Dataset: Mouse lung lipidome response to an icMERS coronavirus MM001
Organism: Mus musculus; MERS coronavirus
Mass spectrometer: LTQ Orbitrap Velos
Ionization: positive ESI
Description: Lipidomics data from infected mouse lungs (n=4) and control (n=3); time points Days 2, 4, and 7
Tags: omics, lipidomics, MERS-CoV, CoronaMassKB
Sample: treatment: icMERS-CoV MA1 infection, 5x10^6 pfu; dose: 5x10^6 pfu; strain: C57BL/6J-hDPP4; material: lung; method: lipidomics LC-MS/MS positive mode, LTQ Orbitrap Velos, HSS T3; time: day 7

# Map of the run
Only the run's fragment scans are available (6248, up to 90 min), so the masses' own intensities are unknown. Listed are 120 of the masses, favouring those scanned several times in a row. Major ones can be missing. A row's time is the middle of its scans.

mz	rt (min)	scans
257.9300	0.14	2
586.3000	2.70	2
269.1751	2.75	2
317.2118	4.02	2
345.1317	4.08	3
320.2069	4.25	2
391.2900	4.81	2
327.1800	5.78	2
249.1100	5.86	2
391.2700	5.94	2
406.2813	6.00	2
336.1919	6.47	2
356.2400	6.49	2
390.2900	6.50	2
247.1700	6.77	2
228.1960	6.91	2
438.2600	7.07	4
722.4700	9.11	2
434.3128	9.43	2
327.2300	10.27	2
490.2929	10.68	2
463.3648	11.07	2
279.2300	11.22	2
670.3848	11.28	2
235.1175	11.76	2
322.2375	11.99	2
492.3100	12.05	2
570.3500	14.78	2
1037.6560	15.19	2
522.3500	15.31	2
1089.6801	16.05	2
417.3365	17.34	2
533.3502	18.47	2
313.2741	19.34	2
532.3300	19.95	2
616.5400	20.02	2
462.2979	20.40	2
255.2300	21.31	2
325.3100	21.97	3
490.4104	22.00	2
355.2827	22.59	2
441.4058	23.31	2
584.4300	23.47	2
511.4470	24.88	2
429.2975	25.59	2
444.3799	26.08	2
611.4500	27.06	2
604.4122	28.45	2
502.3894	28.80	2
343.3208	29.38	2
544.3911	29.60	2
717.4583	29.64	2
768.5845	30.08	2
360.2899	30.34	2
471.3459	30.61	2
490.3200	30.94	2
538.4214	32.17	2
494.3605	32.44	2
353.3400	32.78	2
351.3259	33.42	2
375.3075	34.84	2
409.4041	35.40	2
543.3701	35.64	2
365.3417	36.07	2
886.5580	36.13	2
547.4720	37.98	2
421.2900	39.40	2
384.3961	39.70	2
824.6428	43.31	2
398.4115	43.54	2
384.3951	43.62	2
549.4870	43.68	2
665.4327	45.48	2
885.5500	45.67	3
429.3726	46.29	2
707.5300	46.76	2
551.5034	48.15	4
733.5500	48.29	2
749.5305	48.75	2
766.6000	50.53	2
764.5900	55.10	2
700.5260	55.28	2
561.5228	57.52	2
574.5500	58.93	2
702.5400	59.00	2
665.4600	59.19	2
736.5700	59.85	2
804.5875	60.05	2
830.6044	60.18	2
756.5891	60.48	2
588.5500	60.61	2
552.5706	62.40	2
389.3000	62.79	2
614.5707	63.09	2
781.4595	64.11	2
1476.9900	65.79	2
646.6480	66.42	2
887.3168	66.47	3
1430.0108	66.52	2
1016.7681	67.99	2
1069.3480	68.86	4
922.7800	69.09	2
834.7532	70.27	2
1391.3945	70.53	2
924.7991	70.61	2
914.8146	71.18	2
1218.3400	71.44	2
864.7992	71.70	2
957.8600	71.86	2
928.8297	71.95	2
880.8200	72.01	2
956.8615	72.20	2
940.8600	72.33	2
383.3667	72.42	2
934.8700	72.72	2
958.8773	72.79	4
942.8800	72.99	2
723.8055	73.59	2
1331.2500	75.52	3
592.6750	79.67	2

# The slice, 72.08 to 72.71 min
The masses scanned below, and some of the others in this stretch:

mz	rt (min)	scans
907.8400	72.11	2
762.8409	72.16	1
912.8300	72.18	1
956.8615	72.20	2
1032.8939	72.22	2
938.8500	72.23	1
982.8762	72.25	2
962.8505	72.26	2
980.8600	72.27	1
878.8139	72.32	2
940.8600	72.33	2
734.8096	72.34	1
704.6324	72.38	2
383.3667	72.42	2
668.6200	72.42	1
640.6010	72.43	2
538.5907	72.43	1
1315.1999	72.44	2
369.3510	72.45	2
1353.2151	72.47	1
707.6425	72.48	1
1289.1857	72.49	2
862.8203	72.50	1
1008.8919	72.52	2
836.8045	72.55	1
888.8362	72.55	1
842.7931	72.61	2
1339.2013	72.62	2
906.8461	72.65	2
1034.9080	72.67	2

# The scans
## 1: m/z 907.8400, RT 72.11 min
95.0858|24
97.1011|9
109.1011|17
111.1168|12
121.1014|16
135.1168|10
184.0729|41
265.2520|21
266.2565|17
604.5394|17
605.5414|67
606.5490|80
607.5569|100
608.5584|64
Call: Fragments with one fitting formula: 135.1168 C10H15+, 121.1014 C9H13+, 111.1168 C8H15+, 109.1011 C8H13+, 97.1011 C7H13+, 95.0858 C7H11+. No formula scored well. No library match. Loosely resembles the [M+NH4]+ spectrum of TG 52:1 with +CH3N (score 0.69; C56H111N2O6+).

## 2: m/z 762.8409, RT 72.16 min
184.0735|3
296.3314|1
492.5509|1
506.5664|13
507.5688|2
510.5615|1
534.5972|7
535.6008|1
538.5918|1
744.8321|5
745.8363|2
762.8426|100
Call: Tentatively hexadecyl-hydroxy-dioctadecylazanium, CCCCCCCCCCCCCCCCCC[N+](O)(CCCCCCCCCCCCCCCC)CCCCCCCCCCCCCCCCCC or a related isomer (C52H108NO, [M]+).
Fragment ions:
- 296.3314 = C20H42N+
- 492.5509 = C34H70N+
- 506.5664 = C35H72N+
- 510.5615 = C34H72NO+
- 534.5972 = C37H76N+
- 538.5918 = C36H76NO+
- 744.8321 = C52H106N+ (loss of H2O)
- 762.8426 = C52H108NO+ precursor

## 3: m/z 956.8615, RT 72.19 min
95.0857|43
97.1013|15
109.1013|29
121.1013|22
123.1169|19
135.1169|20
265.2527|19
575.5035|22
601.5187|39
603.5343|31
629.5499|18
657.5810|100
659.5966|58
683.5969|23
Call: Level 3: TG 58:4 | C61H110O6 | [M+NH4]+.
Fragment ions:
- 95.0857 = C7H11+
- 97.1013 = C7H13+
- 109.1013 = C8H13+
- 121.1013 = C9H13+
- 123.1169 = C9H15+
- 135.1169 = C10H15+
- 265.2527 = C18H33O+
- 575.5035 = C37H67O4+
- 601.5187 = C39H69O4+
- 603.5343 = C39H71O4+
- 629.5499 = C41H73O4+
- 657.5810 = C43H77O4+
- 659.5966 = C43H79O4+
- 683.5969 = C45H79O4+

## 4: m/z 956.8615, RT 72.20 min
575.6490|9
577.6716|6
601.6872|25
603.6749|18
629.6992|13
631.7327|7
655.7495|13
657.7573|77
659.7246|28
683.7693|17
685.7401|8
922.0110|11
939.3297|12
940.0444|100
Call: Ion formula probably C61H114NO6+.

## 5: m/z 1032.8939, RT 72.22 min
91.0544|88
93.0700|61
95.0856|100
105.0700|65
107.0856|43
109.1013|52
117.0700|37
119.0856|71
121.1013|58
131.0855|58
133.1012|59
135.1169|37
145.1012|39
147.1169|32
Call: Ion C67H118NO6+, likely [M+NH4]+ of C67H114O6; structure open.
Fragment ions:
- 91.0544 = C7H7+
- 93.0700 = C7H9+
- 95.0856 = C7H11+
- 105.0700 = C8H9+
- 107.0856 = C8H11+
- 109.1013 = C8H13+
- 117.0700 = C9H9+
- 119.0856 = C9H11+
- 121.1013 = C9H13+
- 131.0855 = C10H11+
- 133.1012 = C10H13+
- 135.1169 = C10H15+
- 145.1012 = C11H13+
- 147.1169 = C11H15+

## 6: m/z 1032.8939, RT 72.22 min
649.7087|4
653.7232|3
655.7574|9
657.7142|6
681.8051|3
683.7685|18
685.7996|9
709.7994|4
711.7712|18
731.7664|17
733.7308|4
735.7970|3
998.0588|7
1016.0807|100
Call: Ion formula probably C67H118NO6+. Much of the strong signal is not assigned to this ion.

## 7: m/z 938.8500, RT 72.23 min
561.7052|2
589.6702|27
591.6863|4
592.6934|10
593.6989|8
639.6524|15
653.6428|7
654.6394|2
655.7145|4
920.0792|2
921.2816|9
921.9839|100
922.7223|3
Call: Ion formula probably C61H112NO5+. This ion alone may not settle the call. Much of the strong signal is not assigned to this ion.

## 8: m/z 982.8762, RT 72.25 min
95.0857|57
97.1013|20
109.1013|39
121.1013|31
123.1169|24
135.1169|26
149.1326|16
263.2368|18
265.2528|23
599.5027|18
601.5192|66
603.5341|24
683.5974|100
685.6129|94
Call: Lipid: TG 60:5 (C63H112O6, [M+NH4]+).
Fragment ions:
- 95.0857 = C7H11+
- 97.1013 = C7H13+
- 109.1013 = C8H13+
- 121.1013 = C9H13+
- 123.1169 = C9H15+
- 135.1169 = C10H15+
- 149.1326 = C11H17+
- 263.2368 = C18H31O+
- 265.2528 = C18H33O+
- 599.5027 = C39H67O4+
- 601.5192 = C39H69O4+
- 603.5341 = C39H71O4+
- 683.5974 = C45H79O4+
- 685.6129 = C45H81O4+

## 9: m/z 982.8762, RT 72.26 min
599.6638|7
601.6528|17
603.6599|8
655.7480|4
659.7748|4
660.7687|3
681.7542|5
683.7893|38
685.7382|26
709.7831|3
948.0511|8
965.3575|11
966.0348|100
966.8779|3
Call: Ion formula probably C63H116NO6+. Much of the strong signal is not assigned to this ion.

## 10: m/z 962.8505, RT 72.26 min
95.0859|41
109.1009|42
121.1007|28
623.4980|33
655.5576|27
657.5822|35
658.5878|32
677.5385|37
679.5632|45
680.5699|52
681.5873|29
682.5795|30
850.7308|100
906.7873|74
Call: Ion formula probably C63H112NO5+. This ion alone may not settle the call.
Fragment ions:
- 95.0859 = C7H11+
- 109.1009 = C8H13+
- 121.1007 = C9H13+
- 655.5576 = C42H73NO4+•
- 657.5822 = C43H77O4+
- 677.5385 = C44H71NO4+•
- 679.5632 = C45H75O4+
- 680.5699 = C45H76O4+•
- 681.5873 = C45H77O4+
- 682.5795 = C44H76NO4+
- 850.7308 = C55H96NO5+
- 906.7873 = C59H104NO5+ (loss of C4H8)

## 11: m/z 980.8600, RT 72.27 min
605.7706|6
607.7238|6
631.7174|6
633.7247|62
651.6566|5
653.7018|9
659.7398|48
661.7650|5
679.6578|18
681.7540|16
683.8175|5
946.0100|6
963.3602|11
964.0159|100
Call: Ion formula probably C63H114NO6+.

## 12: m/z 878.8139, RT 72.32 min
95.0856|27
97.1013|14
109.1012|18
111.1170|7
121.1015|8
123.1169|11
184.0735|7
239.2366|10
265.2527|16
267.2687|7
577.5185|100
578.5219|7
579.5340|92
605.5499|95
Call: triacylglycerol; TG 52:1; C55H104O6; [M+NH4]+.
Fragment ions:
- 95.0856 = C7H11+
- 97.1013 = C7H13+
- 109.1012 = C8H13+
- 111.1170 = C8H15+
- 121.1015 = C9H13+
- 123.1169 = C9H15+
- 239.2366 = C16H31O+
- 265.2527 = C18H33O+
- 267.2687 = C18H35O+
- 577.5185 = C37H69O4+
- 579.5340 = C37H71O4+
- 605.5499 = C39H73O4+

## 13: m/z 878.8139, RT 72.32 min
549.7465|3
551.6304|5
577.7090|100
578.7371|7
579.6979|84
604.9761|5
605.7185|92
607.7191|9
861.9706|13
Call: The ion is C55H108NO6+. A better scan would help confirm this.

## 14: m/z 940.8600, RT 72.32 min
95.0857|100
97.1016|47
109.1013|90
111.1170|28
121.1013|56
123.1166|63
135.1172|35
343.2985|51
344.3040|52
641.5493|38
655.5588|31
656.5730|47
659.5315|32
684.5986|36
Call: Fragments with one fitting formula: 135.1172 C10H15+, 123.1166 C9H15+, 121.1013 C9H13+, 111.1170 C8H15+, 109.1013 C8H13+, 97.1016 C7H13+, 95.0857 C7H11+. No formula scored well. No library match.

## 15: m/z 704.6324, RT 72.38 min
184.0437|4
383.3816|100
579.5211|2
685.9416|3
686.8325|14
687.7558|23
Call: Candidate ion formulas, none certain: C41H87NO5P+, score 0.11. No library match.

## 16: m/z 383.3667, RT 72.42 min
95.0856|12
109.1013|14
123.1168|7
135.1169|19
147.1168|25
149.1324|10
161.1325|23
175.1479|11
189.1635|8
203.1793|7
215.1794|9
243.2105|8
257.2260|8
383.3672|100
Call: The ion is C28H47+.
Fragment ions:
- 95.0856 = C7H11+
- 109.1013 = C8H13+
- 123.1168 = C9H15+
- 135.1169 = C10H15+
- 147.1168 = C11H15+
- 149.1324 = C11H17+
- 161.1325 = C12H17+
- 175.1479 = C13H19+
- 189.1635 = C14H21+
- 203.1793 = C15H23+
- 215.1794 = C16H23+
- 243.2105 = C18H27+
- 257.2260 = C19H29+
- 383.3672 = C28H47+ precursor

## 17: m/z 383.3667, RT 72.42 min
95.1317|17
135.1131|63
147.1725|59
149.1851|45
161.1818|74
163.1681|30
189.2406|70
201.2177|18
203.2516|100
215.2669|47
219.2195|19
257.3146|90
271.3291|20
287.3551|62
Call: The ion is C28H47+. A better scan would help confirm this. Much of the strong signal is not assigned to this ion.

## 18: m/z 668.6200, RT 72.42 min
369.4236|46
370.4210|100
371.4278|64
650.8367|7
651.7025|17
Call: Ion formula probably C41H82NO5+. A better scan would help confirm this. Much of the strong signal is not assigned to this ion.

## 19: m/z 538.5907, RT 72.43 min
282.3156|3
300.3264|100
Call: The ion is C36H76NO+.
Fragment ions:
- 300.3264 = C19H42NO+

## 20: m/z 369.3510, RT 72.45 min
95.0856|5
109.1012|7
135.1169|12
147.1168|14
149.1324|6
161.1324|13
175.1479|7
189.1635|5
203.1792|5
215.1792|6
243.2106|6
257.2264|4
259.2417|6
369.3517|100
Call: The ion is C27H45+. Class: Steroids and steroid derivatives.
Fragment ions:
- 95.0856 = C7H11+
- 109.1012 = C8H13+
- 135.1169 = C10H15+
- 147.1168 = C11H15+
- 149.1324 = C11H17+
- 161.1324 = C12H17+
- 175.1479 = C13H19+
- 189.1635 = C14H21+
- 203.1792 = C15H23+
- 215.1792 = C16H23+
- 243.2106 = C18H27+
- 257.2264 = C19H29+
- 259.2417 = C19H31+
- 369.3517 = C27H45+ precursor

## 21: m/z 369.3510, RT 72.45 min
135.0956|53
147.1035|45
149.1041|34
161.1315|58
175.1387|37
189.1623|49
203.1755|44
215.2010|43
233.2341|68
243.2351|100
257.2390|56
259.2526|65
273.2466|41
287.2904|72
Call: Ion formula probably C27H45+. Much of the strong signal is not assigned to this ion.

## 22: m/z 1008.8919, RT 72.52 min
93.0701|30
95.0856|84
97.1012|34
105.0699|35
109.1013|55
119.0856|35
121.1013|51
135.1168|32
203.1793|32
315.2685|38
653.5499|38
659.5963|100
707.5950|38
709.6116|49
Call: [M+NH4]+ of TG 62:6, C65H114O6 (rule-based lipid annotation). Sum composition; the individual chains are not resolved.
Fragment ions:
- 93.0701 = C7H9+
- 95.0856 = C7H11+
- 97.1012 = C7H13+
- 105.0699 = C8H9+
- 109.1013 = C8H13+
- 119.0856 = C9H11+
- 121.1013 = C9H13+
- 135.1168 = C10H15+
- 203.1793 = C15H23+
- 315.2685 = C22H35O+
- 653.5499 = C43H73O4+
- 659.5963 = C43H79O4+
- 707.5950 = C47H79O4+
- 709.6116 = C47H81O4+

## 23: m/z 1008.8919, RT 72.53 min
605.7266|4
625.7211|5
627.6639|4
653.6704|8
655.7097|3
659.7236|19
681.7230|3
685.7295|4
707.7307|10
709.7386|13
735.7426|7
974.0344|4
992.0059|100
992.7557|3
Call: Ion formula probably C65H118NO6+. Much of the strong signal is not assigned to this ion.

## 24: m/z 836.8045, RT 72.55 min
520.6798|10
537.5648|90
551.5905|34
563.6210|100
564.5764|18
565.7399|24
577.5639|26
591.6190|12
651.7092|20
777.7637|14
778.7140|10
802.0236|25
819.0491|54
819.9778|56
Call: Ion formula probably C53H106NO5+.

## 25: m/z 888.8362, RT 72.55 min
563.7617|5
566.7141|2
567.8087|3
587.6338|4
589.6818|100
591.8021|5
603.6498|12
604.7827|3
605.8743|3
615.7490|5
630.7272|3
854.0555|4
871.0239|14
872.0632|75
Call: Ion formula probably C57H110NO5+.

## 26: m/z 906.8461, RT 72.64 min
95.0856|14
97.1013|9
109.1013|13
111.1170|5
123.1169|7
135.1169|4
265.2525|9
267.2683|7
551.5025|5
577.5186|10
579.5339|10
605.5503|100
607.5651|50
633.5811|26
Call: Lipid: TG 54:1 (C57H108O6, [M+NH4]+). Sum composition; the individual chains are not resolved.
Fragment ions:
- 95.0856 = C7H11+
- 97.1013 = C7H13+
- 109.1013 = C8H13+
- 111.1170 = C8H15+
- 123.1169 = C9H15+
- 135.1169 = C10H15+
- 265.2525 = C18H33O+
- 267.2683 = C18H35O+
- 551.5025 = C35H67O4+
- 577.5186 = C37H69O4+
- 579.5339 = C37H71O4+
- 605.5503 = C39H73O4+
- 607.5651 = C39H75O4+
- 633.5811 = C41H77O4+

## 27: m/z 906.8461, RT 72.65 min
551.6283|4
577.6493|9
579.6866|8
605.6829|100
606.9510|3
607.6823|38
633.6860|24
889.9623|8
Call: Ion formula probably C57H112NO6+.

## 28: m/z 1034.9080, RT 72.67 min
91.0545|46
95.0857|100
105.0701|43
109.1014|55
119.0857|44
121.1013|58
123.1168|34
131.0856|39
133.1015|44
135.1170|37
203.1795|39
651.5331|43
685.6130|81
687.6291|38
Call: Ion formula probably C67H120NO6+.
Fragment ions:
- 91.0545 = C7H7+
- 95.0857 = C7H11+
- 105.0701 = C8H9+
- 109.1014 = C8H13+
- 119.0857 = C9H11+
- 121.1013 = C9H13+
- 123.1168 = C9H15+
- 131.0856 = C10H11+
- 133.1015 = C10H13+
- 135.1170 = C10H15+
- 203.1795 = C15H23+
- 651.5331 = C43H71O4+
- 685.6130 = C45H81O4+
- 687.6291 = C45H83O4+

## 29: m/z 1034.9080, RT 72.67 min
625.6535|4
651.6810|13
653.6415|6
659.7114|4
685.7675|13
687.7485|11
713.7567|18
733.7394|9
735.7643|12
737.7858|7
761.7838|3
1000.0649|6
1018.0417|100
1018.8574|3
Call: Ion formula probably C67H120NO6+. Much of the strong signal is not assigned to this ion.

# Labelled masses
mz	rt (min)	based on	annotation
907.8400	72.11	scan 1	unknown
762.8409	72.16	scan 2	tentatively hexadecyl-hydroxy-dioctadecylazanium or an isomer, C52H108NO [M]+, usually a lab contaminant
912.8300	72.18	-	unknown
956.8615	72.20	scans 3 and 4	TG 58:4, C61H110O6 [M+NH4]+
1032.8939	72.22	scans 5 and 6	probably C67H114O6 [M+NH4]+
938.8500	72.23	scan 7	tentatively C61H112NO5+ (the spectrum may be mixed)
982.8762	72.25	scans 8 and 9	TG 60:5, C63H112O6 [M+NH4]+
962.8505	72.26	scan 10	tentatively C63H112NO5+
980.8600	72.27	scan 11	tentatively C63H114NO6+
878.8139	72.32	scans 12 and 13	TG 52:1, C55H104O6 [M+NH4]+
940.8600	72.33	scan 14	unknown
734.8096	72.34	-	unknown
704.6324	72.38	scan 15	unknown
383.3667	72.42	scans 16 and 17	C28H47+
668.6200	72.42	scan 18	tentatively C41H82NO5+ (the spectrum may be mixed)
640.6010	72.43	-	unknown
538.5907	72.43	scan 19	C36H76NO+
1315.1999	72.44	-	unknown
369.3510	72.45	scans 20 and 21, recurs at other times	C27H45+ (perhaps background, or a peak's tail)
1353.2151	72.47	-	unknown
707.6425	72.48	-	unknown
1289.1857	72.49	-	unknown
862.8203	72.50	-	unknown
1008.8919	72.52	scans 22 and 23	TG 62:6, C65H114O6 [M+NH4]+
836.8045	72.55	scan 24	tentatively C53H106NO5+
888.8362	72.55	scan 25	tentatively C57H110NO5+
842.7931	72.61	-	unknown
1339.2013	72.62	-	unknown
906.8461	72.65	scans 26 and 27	TG 54:1, C57H108O6 [M+NH4]+
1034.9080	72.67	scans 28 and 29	tentatively C67H120NO6+